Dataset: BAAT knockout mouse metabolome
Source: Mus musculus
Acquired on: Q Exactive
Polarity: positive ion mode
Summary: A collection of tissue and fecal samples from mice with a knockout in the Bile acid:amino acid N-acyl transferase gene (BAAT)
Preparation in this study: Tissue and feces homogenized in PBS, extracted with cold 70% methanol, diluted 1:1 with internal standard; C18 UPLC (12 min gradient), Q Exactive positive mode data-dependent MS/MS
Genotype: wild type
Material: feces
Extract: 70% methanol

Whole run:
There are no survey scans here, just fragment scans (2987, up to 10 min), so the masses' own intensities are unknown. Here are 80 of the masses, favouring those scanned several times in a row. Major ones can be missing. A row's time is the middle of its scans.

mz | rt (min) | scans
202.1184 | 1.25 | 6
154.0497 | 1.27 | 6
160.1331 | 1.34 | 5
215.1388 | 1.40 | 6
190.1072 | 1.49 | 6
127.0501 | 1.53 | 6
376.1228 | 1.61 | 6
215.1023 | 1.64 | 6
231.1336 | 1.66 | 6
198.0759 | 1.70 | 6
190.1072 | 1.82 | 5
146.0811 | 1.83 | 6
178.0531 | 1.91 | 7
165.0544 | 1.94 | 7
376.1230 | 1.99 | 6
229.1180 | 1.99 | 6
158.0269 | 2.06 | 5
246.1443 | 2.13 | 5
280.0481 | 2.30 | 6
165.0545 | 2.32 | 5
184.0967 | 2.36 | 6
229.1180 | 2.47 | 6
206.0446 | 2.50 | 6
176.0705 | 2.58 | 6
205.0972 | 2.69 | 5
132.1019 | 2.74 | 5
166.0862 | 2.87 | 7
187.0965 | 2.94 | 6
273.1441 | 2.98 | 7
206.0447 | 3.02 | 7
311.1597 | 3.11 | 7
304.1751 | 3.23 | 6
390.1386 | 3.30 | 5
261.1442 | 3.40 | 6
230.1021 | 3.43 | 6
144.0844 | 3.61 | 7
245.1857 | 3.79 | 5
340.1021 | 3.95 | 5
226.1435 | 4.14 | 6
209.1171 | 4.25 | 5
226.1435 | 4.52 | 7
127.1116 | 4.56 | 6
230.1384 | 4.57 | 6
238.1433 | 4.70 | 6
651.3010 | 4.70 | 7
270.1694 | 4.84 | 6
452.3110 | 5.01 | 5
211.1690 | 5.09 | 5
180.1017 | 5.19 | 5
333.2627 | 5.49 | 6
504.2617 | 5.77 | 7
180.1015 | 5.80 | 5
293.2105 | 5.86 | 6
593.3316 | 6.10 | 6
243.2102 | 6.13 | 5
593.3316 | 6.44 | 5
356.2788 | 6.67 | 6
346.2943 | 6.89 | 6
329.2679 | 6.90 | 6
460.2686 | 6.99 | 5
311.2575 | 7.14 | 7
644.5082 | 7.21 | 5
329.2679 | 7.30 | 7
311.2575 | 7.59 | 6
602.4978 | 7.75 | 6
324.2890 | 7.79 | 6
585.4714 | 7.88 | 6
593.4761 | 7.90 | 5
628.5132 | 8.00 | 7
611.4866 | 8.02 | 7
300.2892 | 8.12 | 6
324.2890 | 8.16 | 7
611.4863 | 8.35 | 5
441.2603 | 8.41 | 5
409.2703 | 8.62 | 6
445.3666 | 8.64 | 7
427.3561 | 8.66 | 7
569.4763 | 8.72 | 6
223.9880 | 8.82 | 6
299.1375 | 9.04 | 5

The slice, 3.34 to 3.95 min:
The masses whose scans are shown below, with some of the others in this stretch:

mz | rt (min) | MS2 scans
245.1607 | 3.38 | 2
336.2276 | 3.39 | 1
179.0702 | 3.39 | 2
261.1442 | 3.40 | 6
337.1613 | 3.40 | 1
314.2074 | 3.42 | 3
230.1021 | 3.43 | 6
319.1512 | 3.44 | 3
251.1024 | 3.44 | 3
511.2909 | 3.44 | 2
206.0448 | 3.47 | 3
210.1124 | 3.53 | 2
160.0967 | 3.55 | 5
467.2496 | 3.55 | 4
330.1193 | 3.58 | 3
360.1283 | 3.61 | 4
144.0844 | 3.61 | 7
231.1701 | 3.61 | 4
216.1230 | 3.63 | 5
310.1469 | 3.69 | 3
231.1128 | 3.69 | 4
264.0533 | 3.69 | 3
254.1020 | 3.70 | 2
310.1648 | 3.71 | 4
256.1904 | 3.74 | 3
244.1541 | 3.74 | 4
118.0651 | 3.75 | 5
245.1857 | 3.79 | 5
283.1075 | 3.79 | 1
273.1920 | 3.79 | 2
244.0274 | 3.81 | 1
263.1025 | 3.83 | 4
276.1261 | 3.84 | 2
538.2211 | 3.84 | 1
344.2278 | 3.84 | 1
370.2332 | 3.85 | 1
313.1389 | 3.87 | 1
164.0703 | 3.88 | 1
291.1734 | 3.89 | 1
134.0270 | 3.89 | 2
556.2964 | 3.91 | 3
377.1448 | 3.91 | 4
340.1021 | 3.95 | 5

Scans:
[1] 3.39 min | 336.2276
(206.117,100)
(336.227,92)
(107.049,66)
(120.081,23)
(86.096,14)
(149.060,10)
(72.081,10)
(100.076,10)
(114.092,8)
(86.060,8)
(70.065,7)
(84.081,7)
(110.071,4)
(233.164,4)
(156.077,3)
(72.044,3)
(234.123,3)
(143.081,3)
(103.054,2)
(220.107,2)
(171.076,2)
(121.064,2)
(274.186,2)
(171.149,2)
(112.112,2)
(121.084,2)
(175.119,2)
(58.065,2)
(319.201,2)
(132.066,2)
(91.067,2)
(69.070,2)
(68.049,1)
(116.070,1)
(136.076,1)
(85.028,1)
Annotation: Likely formula C18H29N3O3 ([M+H]+, ion C18H30N3O3+).
Structure candidates for C18H29N3O3 [M+H]+, most likely first: CC(=O)NCCCCNCCCNC(=O)CCc1ccc(O)cc1 (in silico) 20%; CC(=O)NCCCNCCCCNC(=O)CCc1ccc(O)cc1 (in silico) 3%; none of these 77%
Assigned peaks: 70.065 C4H8N+; 72.081 C4H10N+; 84.081 C5H10N+; 86.060 C4H8NO+; 86.096 C5H12N+; 100.076 C5H10NO+; 107.049 C7H7O+; 114.092 C6H12NO+; 120.081 C8H10N+; 149.060 C9H9O2+; 206.117 C12H16NO2+; 336.227 C18H30N3O3+ precursor

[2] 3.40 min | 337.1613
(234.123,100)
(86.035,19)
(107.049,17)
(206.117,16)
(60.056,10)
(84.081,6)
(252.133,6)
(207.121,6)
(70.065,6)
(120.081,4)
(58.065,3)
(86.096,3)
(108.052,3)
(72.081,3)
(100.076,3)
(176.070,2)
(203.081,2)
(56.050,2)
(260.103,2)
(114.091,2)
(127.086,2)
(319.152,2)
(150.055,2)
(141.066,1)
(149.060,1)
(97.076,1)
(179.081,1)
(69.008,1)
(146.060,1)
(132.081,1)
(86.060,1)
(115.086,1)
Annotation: Best ion formula, uncertain: C14H21N6O4+. Another ion of the same compound would help confirm this.
Assigned peaks: 70.065 C4H8N+; 84.081 C5H10N+; 107.049 C7H7O+; 120.081 C8H10N+; 234.123 C12H16N3O2+; 252.133 C12H18N3O3+

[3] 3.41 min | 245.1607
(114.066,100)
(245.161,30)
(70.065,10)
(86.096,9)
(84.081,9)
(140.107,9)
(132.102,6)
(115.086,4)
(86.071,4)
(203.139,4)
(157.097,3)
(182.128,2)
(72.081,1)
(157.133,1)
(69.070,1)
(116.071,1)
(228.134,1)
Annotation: Likely formula C10H20N4O3 ([M+H]+, ion C10H21N4O3+). Likely class: Carboxylic acids and derivatives.
Structure candidates for C10H20N4O3 [M+H]+, most likely first: CCC(C)C(NC(=O)CN(C)C(=N)N)C(=O)O 11%; CC(C)CC(NC(=O)CN(C)C(=N)N)C(=O)O 10%; none of these 79%
Assigned peaks: 70.065 C4H8N+; 84.081 C5H10N+; 86.071 C3H8N3+; 86.096 C5H12N+; 114.066 C4H8N3O+; 115.086 C5H11N2O+; 132.102 C6H14NO2+; 140.107 C8H14NO+; 245.161 C10H21N4O3+ precursor

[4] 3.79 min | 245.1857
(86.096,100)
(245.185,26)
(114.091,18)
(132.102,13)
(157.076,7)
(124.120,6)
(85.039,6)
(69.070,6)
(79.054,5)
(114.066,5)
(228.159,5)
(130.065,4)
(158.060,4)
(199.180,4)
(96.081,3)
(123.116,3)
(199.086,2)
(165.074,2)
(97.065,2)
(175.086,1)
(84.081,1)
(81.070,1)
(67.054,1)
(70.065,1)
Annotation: Likely formula C12H24N2O3 ([M+H]+, ion C12H25N2O3+). Likely class: Carboxylic acids and derivatives.
Structure candidates for C12H24N2O3 [M+H]+, most likely first: 2-(6-aminohexanoylamino)-3-methylpentanoic acid, CCC(C)C(NC(=O)CCCCCN)C(=O)O 15%; 2-(6-aminohexanoylamino)-4-methylpentanoic acid, CC(C)CC(NC(=O)CCCCCN)C(=O)O 11%; Leucylleucine, CC(C)CC(N)C(=O)NC(CC(C)C)C(=O)O 3%; none of these 71%
Assigned peaks: 69.070 C5H9+; 79.054 C6H7+; 85.039 C3H5N2O+; 86.096 C5H12N+; 114.091 C6H12NO+; 130.065 C9H8N+; 132.102 C6H14NO2+; 228.159 C12H22NO3+; 245.185 C12H25N2O3+ precursor

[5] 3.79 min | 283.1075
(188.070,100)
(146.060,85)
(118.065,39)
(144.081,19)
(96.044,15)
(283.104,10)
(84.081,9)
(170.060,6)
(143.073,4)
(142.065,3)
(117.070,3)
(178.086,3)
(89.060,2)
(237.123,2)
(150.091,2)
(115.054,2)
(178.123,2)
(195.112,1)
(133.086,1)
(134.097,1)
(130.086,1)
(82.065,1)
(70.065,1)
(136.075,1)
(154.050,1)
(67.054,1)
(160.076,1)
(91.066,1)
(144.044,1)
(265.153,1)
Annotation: The ion is C16H15N2O3+.
Structure candidates for C16H15N2O3 [M]+, most likely first: O=C(O)C(Cc1c[nH]c2ccccc12)[n+]1cccc(O)c1 (in silico) 23%; none of these 77%
Assigned peaks: 96.044 C5H6NO+; 118.065 C8H8N+; 144.081 C10H10N+; 146.060 C9H8NO+; 170.060 C11H8NO+; 188.070 C11H10NO2+; 283.104 C16H15N2O3+ precursor

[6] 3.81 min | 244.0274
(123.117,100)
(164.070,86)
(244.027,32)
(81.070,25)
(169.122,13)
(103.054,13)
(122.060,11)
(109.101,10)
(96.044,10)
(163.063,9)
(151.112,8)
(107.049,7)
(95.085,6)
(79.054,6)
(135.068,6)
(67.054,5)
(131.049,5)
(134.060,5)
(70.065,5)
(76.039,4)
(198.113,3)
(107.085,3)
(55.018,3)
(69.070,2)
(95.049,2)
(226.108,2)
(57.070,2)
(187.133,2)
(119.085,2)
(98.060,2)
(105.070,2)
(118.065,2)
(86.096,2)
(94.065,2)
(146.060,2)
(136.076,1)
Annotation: Likely formula C9H9NO5S ([M+H]+, ion C9H10NO5S+).
Structure candidates for C9H9NO5S [M+H]+, most likely first: O=C1CCc2cc(OS(=O)(=O)O)ccc2N1 (in silico) 16%; none of these 84%
Assigned peaks: 67.054 C5H7+; 79.054 C6H7+; 81.070 C6H9+; 96.044 C5H6NO+; 103.054 C8H7+; 107.049 C7H7O+; 122.060 C7H8NO+; 131.049 C9H7O+; 134.060 C8H8NO+; 164.070 C9H10NO2+; 244.027 C9H10NO5S+ precursor

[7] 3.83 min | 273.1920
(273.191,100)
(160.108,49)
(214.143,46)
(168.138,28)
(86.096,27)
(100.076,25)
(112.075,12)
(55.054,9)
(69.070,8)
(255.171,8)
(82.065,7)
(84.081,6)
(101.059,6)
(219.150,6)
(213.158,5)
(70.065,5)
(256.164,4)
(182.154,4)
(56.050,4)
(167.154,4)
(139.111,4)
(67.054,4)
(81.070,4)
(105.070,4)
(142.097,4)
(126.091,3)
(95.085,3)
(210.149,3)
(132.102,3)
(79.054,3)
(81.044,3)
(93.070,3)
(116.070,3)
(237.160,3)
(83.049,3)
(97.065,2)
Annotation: Likely formula C12H24N4O3 ([M+H]+, ion C12H25N4O3+).
Structure candidates for C12H24N4O3 [M+H]+, most likely first: CCC(C)C(NC(=O)CCCCNC(=N)N)C(=O)O (in silico) 18%; CC(C)CC(NC(=O)CCCCNC(=N)N)C(=O)O (in silico) 4%; none of these 78%
Assigned peaks: 55.054 C4H7+; 56.050 C3H6N+; 67.054 C5H7+; 69.070 C5H9+; 70.065 C4H8N+; 79.054 C6H7+; 81.044 C4H5N2+; 81.070 C6H9+; 82.065 C5H8N+; 83.049 C5H7O+; 84.081 C5H10N+; 86.096 C5H12N+; 93.070 C7H9+; 95.085 C7H11+; 97.065 C6H9O+; 100.076 C5H10NO+; 101.059 C5H9O2+; 105.070 C8H9+; 112.075 C6H10NO+; 116.070 C5H10NO2+; 126.091 C7H12NO+; 132.102 C6H14NO2+; 139.111 C9H15O+; 142.097 C6H12N3O+; 160.108 C6H14N3O2+; 167.154 C10H19N2+; 168.138 C10H18NO+; 182.154 C11H20NO+; 214.143 C11H20NO3+; 256.164 C12H22N3O3+; 273.191 C12H25N4O3+ precursor

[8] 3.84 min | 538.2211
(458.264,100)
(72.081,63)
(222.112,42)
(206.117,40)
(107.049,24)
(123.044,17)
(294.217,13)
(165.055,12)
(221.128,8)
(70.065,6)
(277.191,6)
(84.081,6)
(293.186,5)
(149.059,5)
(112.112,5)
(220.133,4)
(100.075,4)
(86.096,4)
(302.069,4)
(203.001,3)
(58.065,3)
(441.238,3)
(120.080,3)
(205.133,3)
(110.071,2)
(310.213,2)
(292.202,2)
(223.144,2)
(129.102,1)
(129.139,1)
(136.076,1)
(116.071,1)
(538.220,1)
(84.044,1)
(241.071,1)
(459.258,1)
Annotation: Likely formula C25H35N3O8S ([M+H]+, ion C25H36N3O8S+).
Assigned peaks: 70.065 C4H8N+; 72.081 C4H10N+; 84.081 C5H10N+; 100.075 C5H10NO+; 107.049 C7H7O+; 112.112 C7H14N+; 123.044 C7H7O2+; 149.059 C9H9O2+; 165.055 C9H9O3+; 206.117 C12H16NO2+; 220.133 C13H18NO2+; 221.128 C12H17N2O2+; 222.112 C12H16NO3+; 277.191 C16H25N2O2+; 293.186 C16H25N2O3+; 294.217 C16H28N3O2+; 458.264 C25H36N3O5+; 538.220 C25H36N3O8S+ precursor

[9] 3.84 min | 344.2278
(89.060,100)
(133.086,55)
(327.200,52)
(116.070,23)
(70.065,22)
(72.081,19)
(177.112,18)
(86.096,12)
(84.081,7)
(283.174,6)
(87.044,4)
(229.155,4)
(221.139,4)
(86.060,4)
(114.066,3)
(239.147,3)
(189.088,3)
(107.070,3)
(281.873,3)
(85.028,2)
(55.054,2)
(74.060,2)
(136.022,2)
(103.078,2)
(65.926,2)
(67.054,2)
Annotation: The ion is C14H34NO8+.
Assigned peaks: 87.044 C4H7O2+; 89.060 C4H9O2+; 133.086 C6H13O3+; 177.112 C8H17O4+; 283.174 C12H27O7+; 327.200 C14H31O8+

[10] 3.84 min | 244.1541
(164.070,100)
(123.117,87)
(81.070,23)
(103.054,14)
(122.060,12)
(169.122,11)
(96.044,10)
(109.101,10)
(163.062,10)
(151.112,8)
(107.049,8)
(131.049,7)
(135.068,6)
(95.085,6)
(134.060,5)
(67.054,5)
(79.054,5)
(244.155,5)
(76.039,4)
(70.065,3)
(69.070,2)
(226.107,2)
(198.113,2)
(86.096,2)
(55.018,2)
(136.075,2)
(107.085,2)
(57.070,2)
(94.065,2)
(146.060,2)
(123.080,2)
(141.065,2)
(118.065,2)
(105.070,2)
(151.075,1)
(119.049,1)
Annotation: Best ion formula, uncertain: C12H22NO4+.
Assigned peaks: 67.054 C5H7+; 79.054 C6H7+; 81.070 C6H9+; 95.085 C7H11+; 96.044 C5H6NO+; 103.054 C8H7+; 107.049 C7H7O+; 109.101 C8H13+; 122.060 C7H8NO+; 123.117 C9H15+; 131.049 C9H7O+; 134.060 C8H8NO+; 151.112 C10H15O+; 164.070 C9H10NO2+; 169.122 C10H17O2+; 244.155 C12H22NO4+ precursor

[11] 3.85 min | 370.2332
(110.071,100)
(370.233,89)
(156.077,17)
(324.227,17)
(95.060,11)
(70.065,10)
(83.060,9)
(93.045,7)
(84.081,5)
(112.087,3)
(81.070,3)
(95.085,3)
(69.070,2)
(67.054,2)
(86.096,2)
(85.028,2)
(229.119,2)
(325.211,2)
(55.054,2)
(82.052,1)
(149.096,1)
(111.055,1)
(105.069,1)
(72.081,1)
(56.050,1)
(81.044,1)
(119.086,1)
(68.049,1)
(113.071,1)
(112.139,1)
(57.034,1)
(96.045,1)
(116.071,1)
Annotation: Best ion formula, uncertain: C18H32N3O5+. Likely class: Carboxylic acids and derivatives.
Assigned peaks: 70.065 C4H8N+; 83.060 C4H7N2+; 84.081 C5H10N+; 93.045 C5H5N2+; 95.060 C5H7N2+; 110.071 C5H8N3+; 156.077 C6H10N3O2+; 324.227 C17H30N3O3+; 370.233 C18H32N3O5+ precursor

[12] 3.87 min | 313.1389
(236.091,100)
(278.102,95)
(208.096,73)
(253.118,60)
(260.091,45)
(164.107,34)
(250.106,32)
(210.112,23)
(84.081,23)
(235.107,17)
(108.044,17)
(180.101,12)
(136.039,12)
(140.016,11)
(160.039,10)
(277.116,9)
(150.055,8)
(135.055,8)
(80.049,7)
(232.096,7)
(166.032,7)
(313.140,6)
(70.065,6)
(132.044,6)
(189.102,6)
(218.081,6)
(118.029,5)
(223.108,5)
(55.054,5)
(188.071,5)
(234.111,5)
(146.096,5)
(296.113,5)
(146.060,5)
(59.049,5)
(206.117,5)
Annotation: The ion is C14H21N2O6+. Likely class: Carboxylic acids and derivatives.
Assigned peaks: 55.054 C4H7+; 59.049 C3H7O+; 70.065 C4H8N+; 80.049 C5H6N+; 84.081 C5H10N+; 108.044 C6H6NO+; 118.029 C7H4NO+; 132.044 C8H6NO+; 135.055 C7H7N2O+; 136.039 C7H6NO2+; 146.060 C9H8NO+; 146.096 C10H12N+; 150.055 C8H8NO2+; 160.039 C9H6NO2+; 164.107 C10H14NO+; 180.101 C10H14NO2+; 188.071 C11H10NO2+; 189.102 C11H13N2O+; 206.117 C12H16NO2+; 208.096 C11H14NO3+; 210.112 C11H16NO3+; 218.081 C12H12NO3+; 223.108 C11H15N2O3+; 232.096 C13H14NO3+; 234.111 C13H16NO3+; 235.107 C12H15N2O3+; 236.091 C12H14NO4+; 250.106 C13H16NO4+; 253.118 C12H17N2O4+; 260.091 C14H14NO4+; 278.102 C14H16NO5+; 296.113 C14H18NO6+; 313.140 C14H21N2O6+ precursor

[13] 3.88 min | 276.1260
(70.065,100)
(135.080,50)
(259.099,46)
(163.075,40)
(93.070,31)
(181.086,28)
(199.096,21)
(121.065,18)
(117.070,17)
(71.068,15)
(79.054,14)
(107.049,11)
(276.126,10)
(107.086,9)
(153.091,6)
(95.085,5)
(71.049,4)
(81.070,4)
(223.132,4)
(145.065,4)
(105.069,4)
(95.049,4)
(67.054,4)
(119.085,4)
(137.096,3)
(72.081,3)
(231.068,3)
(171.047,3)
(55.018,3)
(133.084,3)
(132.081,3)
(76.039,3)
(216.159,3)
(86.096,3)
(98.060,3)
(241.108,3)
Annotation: Best ion formula, uncertain: C12H22NO4S+.
Assigned peaks: 71.049 C4H7O+; 79.054 C6H7+; 81.070 C6H9+; 93.070 C7H9+; 95.085 C7H11+; 107.049 C7H7O+; 107.086 C8H11+; 117.070 C9H9+; 121.065 C8H9O+; 135.080 C9H11O+; 145.065 C10H9O+; 153.091 C9H13O2+; 163.075 C10H11O2+; 181.086 C10H13O3+; 199.096 C10H15O4+; 259.099 C12H19O4S+; 276.126 C12H22NO4S+ precursor

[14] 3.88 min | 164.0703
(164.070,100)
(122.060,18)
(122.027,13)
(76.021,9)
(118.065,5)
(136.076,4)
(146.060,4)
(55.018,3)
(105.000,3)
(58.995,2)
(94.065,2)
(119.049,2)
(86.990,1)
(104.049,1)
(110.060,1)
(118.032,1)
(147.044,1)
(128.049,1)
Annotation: Likely formula C9H9NO2 ([M+H]+, ion C9H10NO2+).
Structure candidates for C9H9NO2 [M+H]+, most likely first: 7-Hydroxy-3,4-dihydrocarbostyril, O=C1CCc2ccc(O)cc2N1 10%; O=C1CCc2cccc(O)c2N1 7%; O=C1CCc2cc(O)ccc2N1 5%; 2,6-Diacetylpyridine, CC(=O)c1cccc(C(C)=O)n1 5%; none of these 73%
Assigned peaks: 55.018 C3H3O+; 94.065 C6H8N+; 104.049 C7H6N+; 110.060 C6H8NO+; 118.065 C8H8N+; 119.049 C8H7O+; 122.060 C7H8NO+; 136.076 C8H10NO+; 146.060 C9H8NO+; 164.070 C9H10NO2+ precursor

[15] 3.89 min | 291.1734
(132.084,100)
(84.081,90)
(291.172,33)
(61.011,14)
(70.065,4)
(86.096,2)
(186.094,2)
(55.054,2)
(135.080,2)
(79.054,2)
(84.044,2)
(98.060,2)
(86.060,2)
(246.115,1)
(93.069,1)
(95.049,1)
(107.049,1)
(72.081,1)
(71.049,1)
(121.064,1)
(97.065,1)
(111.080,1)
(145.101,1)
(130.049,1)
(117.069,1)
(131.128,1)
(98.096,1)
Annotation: Likely formula C13H26N2O3S ([M+H]+, ion C13H27N2O3S+). Likely class: Carboxylic acids and derivatives.
Assigned peaks: 61.011 C2H5S+; 84.081 C5H10N+; 132.084 C6H14NS+; 291.172 C13H27N2O3S+ precursor

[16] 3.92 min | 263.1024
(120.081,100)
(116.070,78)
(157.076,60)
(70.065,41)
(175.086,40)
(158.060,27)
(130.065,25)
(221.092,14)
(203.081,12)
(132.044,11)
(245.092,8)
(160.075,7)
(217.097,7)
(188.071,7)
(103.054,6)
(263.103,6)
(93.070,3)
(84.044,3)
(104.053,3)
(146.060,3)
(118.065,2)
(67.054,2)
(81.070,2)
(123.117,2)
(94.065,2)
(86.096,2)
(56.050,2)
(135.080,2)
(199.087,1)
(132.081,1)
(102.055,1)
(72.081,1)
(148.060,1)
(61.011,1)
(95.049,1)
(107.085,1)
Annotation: Likely formula C13H14N2O4 ([M+H]+, ion C13H15N2O4+).
Structure candidates for C13H14N2O4 [M+H]+, most likely first: CC(=O)N1C(C(=O)O)CC2(O)c3ccccc3NC12 16%; none of these 84%
Assigned peaks: 70.065 C4H8N+; 103.054 C8H7+; 116.070 C5H10NO2+; 120.081 C8H10N+; 130.065 C9H8N+; 132.044 C8H6NO+; 157.076 C10H9N2+; 158.060 C10H8NO+; 160.075 C10H10NO+; 175.086 C10H11N2O+; 188.071 C11H10NO2+; 203.081 C11H11N2O2+; 217.097 C12H13N2O2+; 221.092 C11H13N2O3+; 245.092 C13H13N2O3+; 263.103 C13H15N2O4+ precursor

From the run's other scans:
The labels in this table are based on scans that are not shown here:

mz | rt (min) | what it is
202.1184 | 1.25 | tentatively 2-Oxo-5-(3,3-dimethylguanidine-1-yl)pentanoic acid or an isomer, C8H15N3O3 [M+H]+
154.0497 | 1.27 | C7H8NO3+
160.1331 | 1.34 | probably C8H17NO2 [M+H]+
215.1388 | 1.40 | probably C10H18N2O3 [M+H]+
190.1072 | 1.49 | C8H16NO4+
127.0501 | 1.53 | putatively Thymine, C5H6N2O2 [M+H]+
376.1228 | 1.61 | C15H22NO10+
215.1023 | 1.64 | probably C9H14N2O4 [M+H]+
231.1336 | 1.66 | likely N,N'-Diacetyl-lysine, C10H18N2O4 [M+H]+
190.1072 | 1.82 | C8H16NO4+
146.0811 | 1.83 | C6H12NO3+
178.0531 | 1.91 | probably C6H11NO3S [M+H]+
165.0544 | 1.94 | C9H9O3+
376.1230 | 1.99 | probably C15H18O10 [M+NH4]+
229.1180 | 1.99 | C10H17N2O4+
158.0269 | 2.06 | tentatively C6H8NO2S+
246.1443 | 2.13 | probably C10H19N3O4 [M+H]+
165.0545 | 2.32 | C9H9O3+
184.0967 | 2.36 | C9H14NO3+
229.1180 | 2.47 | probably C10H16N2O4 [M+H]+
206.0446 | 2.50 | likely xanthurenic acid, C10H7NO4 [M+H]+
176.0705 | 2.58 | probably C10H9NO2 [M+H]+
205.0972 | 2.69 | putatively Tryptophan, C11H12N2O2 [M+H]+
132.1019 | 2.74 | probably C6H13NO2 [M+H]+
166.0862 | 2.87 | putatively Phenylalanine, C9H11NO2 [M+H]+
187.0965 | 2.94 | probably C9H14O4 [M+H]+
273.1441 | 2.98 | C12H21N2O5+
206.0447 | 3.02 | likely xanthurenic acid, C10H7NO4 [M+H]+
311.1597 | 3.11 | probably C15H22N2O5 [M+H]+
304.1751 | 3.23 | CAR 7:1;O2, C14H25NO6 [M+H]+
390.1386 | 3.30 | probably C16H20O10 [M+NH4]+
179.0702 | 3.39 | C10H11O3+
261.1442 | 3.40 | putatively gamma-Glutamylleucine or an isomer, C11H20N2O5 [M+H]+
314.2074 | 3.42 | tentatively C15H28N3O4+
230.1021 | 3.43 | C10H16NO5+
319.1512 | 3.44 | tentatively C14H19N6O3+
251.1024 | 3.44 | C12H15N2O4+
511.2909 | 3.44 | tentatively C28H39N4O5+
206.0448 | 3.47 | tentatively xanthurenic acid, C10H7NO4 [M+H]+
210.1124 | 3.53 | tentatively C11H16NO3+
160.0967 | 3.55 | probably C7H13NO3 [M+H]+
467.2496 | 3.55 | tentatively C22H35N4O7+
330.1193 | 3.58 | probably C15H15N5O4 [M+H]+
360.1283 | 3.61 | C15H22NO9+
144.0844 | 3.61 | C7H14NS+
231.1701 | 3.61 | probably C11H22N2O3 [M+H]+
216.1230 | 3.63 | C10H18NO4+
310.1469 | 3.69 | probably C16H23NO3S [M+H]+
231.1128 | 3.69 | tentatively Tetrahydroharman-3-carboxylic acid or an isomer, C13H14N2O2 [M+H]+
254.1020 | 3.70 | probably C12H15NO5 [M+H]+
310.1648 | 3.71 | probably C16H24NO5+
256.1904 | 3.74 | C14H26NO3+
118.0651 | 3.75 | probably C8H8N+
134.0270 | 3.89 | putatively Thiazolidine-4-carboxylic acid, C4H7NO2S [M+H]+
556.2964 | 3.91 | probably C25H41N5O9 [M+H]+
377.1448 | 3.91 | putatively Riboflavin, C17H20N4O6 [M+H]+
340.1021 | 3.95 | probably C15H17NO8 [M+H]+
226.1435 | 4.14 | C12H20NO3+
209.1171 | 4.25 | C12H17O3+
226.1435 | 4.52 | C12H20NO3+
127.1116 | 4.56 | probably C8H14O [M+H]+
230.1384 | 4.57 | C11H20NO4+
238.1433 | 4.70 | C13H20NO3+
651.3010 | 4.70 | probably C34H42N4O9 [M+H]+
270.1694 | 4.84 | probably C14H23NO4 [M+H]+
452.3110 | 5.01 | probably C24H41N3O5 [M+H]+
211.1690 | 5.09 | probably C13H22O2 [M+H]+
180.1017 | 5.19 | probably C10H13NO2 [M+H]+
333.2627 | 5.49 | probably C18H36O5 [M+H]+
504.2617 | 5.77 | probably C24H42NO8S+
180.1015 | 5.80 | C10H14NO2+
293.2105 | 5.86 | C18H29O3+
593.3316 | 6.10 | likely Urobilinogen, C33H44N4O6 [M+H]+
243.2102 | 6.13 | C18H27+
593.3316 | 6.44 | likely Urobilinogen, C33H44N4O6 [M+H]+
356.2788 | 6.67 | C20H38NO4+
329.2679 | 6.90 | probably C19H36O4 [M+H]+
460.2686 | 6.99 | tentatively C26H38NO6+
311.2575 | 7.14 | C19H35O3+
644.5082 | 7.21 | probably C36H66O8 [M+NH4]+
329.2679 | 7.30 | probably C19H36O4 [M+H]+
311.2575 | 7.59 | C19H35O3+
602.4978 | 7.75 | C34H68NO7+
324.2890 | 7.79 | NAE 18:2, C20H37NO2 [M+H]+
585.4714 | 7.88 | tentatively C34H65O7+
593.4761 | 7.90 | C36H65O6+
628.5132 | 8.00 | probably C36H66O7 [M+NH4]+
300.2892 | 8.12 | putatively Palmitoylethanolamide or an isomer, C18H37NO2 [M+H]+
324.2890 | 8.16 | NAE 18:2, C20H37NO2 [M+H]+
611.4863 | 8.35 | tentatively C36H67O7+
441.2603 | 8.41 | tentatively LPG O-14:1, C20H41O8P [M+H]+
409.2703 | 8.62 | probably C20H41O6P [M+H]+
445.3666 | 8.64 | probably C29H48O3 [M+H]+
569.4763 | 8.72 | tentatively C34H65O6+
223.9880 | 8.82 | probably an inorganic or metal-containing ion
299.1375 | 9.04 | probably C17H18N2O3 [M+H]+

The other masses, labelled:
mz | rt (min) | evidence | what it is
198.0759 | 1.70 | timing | probably [M+H-NH3]+ of the molecule that gives 215.1023 (C9H14N2O4)
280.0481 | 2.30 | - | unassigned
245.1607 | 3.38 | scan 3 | probably C10H20N4O3 [M+H]+
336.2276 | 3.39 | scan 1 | probably C18H29N3O3 [M+H]+
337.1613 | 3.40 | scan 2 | tentatively C14H21N6O4+
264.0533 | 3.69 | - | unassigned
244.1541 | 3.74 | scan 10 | tentatively C12H22NO4+
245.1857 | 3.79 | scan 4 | probably C12H24N2O3 [M+H]+
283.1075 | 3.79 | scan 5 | C16H15N2O3+
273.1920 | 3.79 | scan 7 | probably C12H24N4O3 [M+H]+
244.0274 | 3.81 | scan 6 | probably C9H9NO5S [M+H]+
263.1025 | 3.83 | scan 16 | probably C13H14N2O4 [M+H]+
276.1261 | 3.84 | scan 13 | tentatively C12H22NO4S+
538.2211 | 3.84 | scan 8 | probably C25H35N3O8S [M+H]+
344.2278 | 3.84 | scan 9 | C14H34NO8+
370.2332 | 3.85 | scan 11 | tentatively C18H32N3O5+
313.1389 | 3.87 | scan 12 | C14H21N2O6+
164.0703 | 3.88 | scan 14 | probably C9H9NO2 [M+H]+
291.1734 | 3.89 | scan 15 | probably C13H26N2O3S [M+H]+
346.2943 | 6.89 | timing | probably [M+NH4]+ of the molecule that gives 329.2679 (C19H36O4)
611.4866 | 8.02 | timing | probably [M+H]+ of the molecule that gives 628.5132 (C36H66O7)
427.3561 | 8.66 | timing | probably [M+H-H2O]+ of the molecule that gives 445.3666 (C29H48O3)

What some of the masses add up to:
- At 1.64 min, 2 masses probably come from one molecule, C9H14N2O4: 215.1023 [M+H]+ and 198.0759 [M+H-NH3]+.
- At 6.90 min, 2 masses probably come from one molecule, C19H36O4: 329.2679 [M+H]+ and 346.2943 [M+NH4]+.
- At 8.00 min, 2 masses probably come from one molecule, C36H66O7: 628.5132 [M+NH4]+ and 611.4866 [M+H]+.
- At 8.64 min, 2 masses probably come from one molecule, C29H48O3: 445.3666 [M+H]+ and 427.3561 [M+H-H2O]+.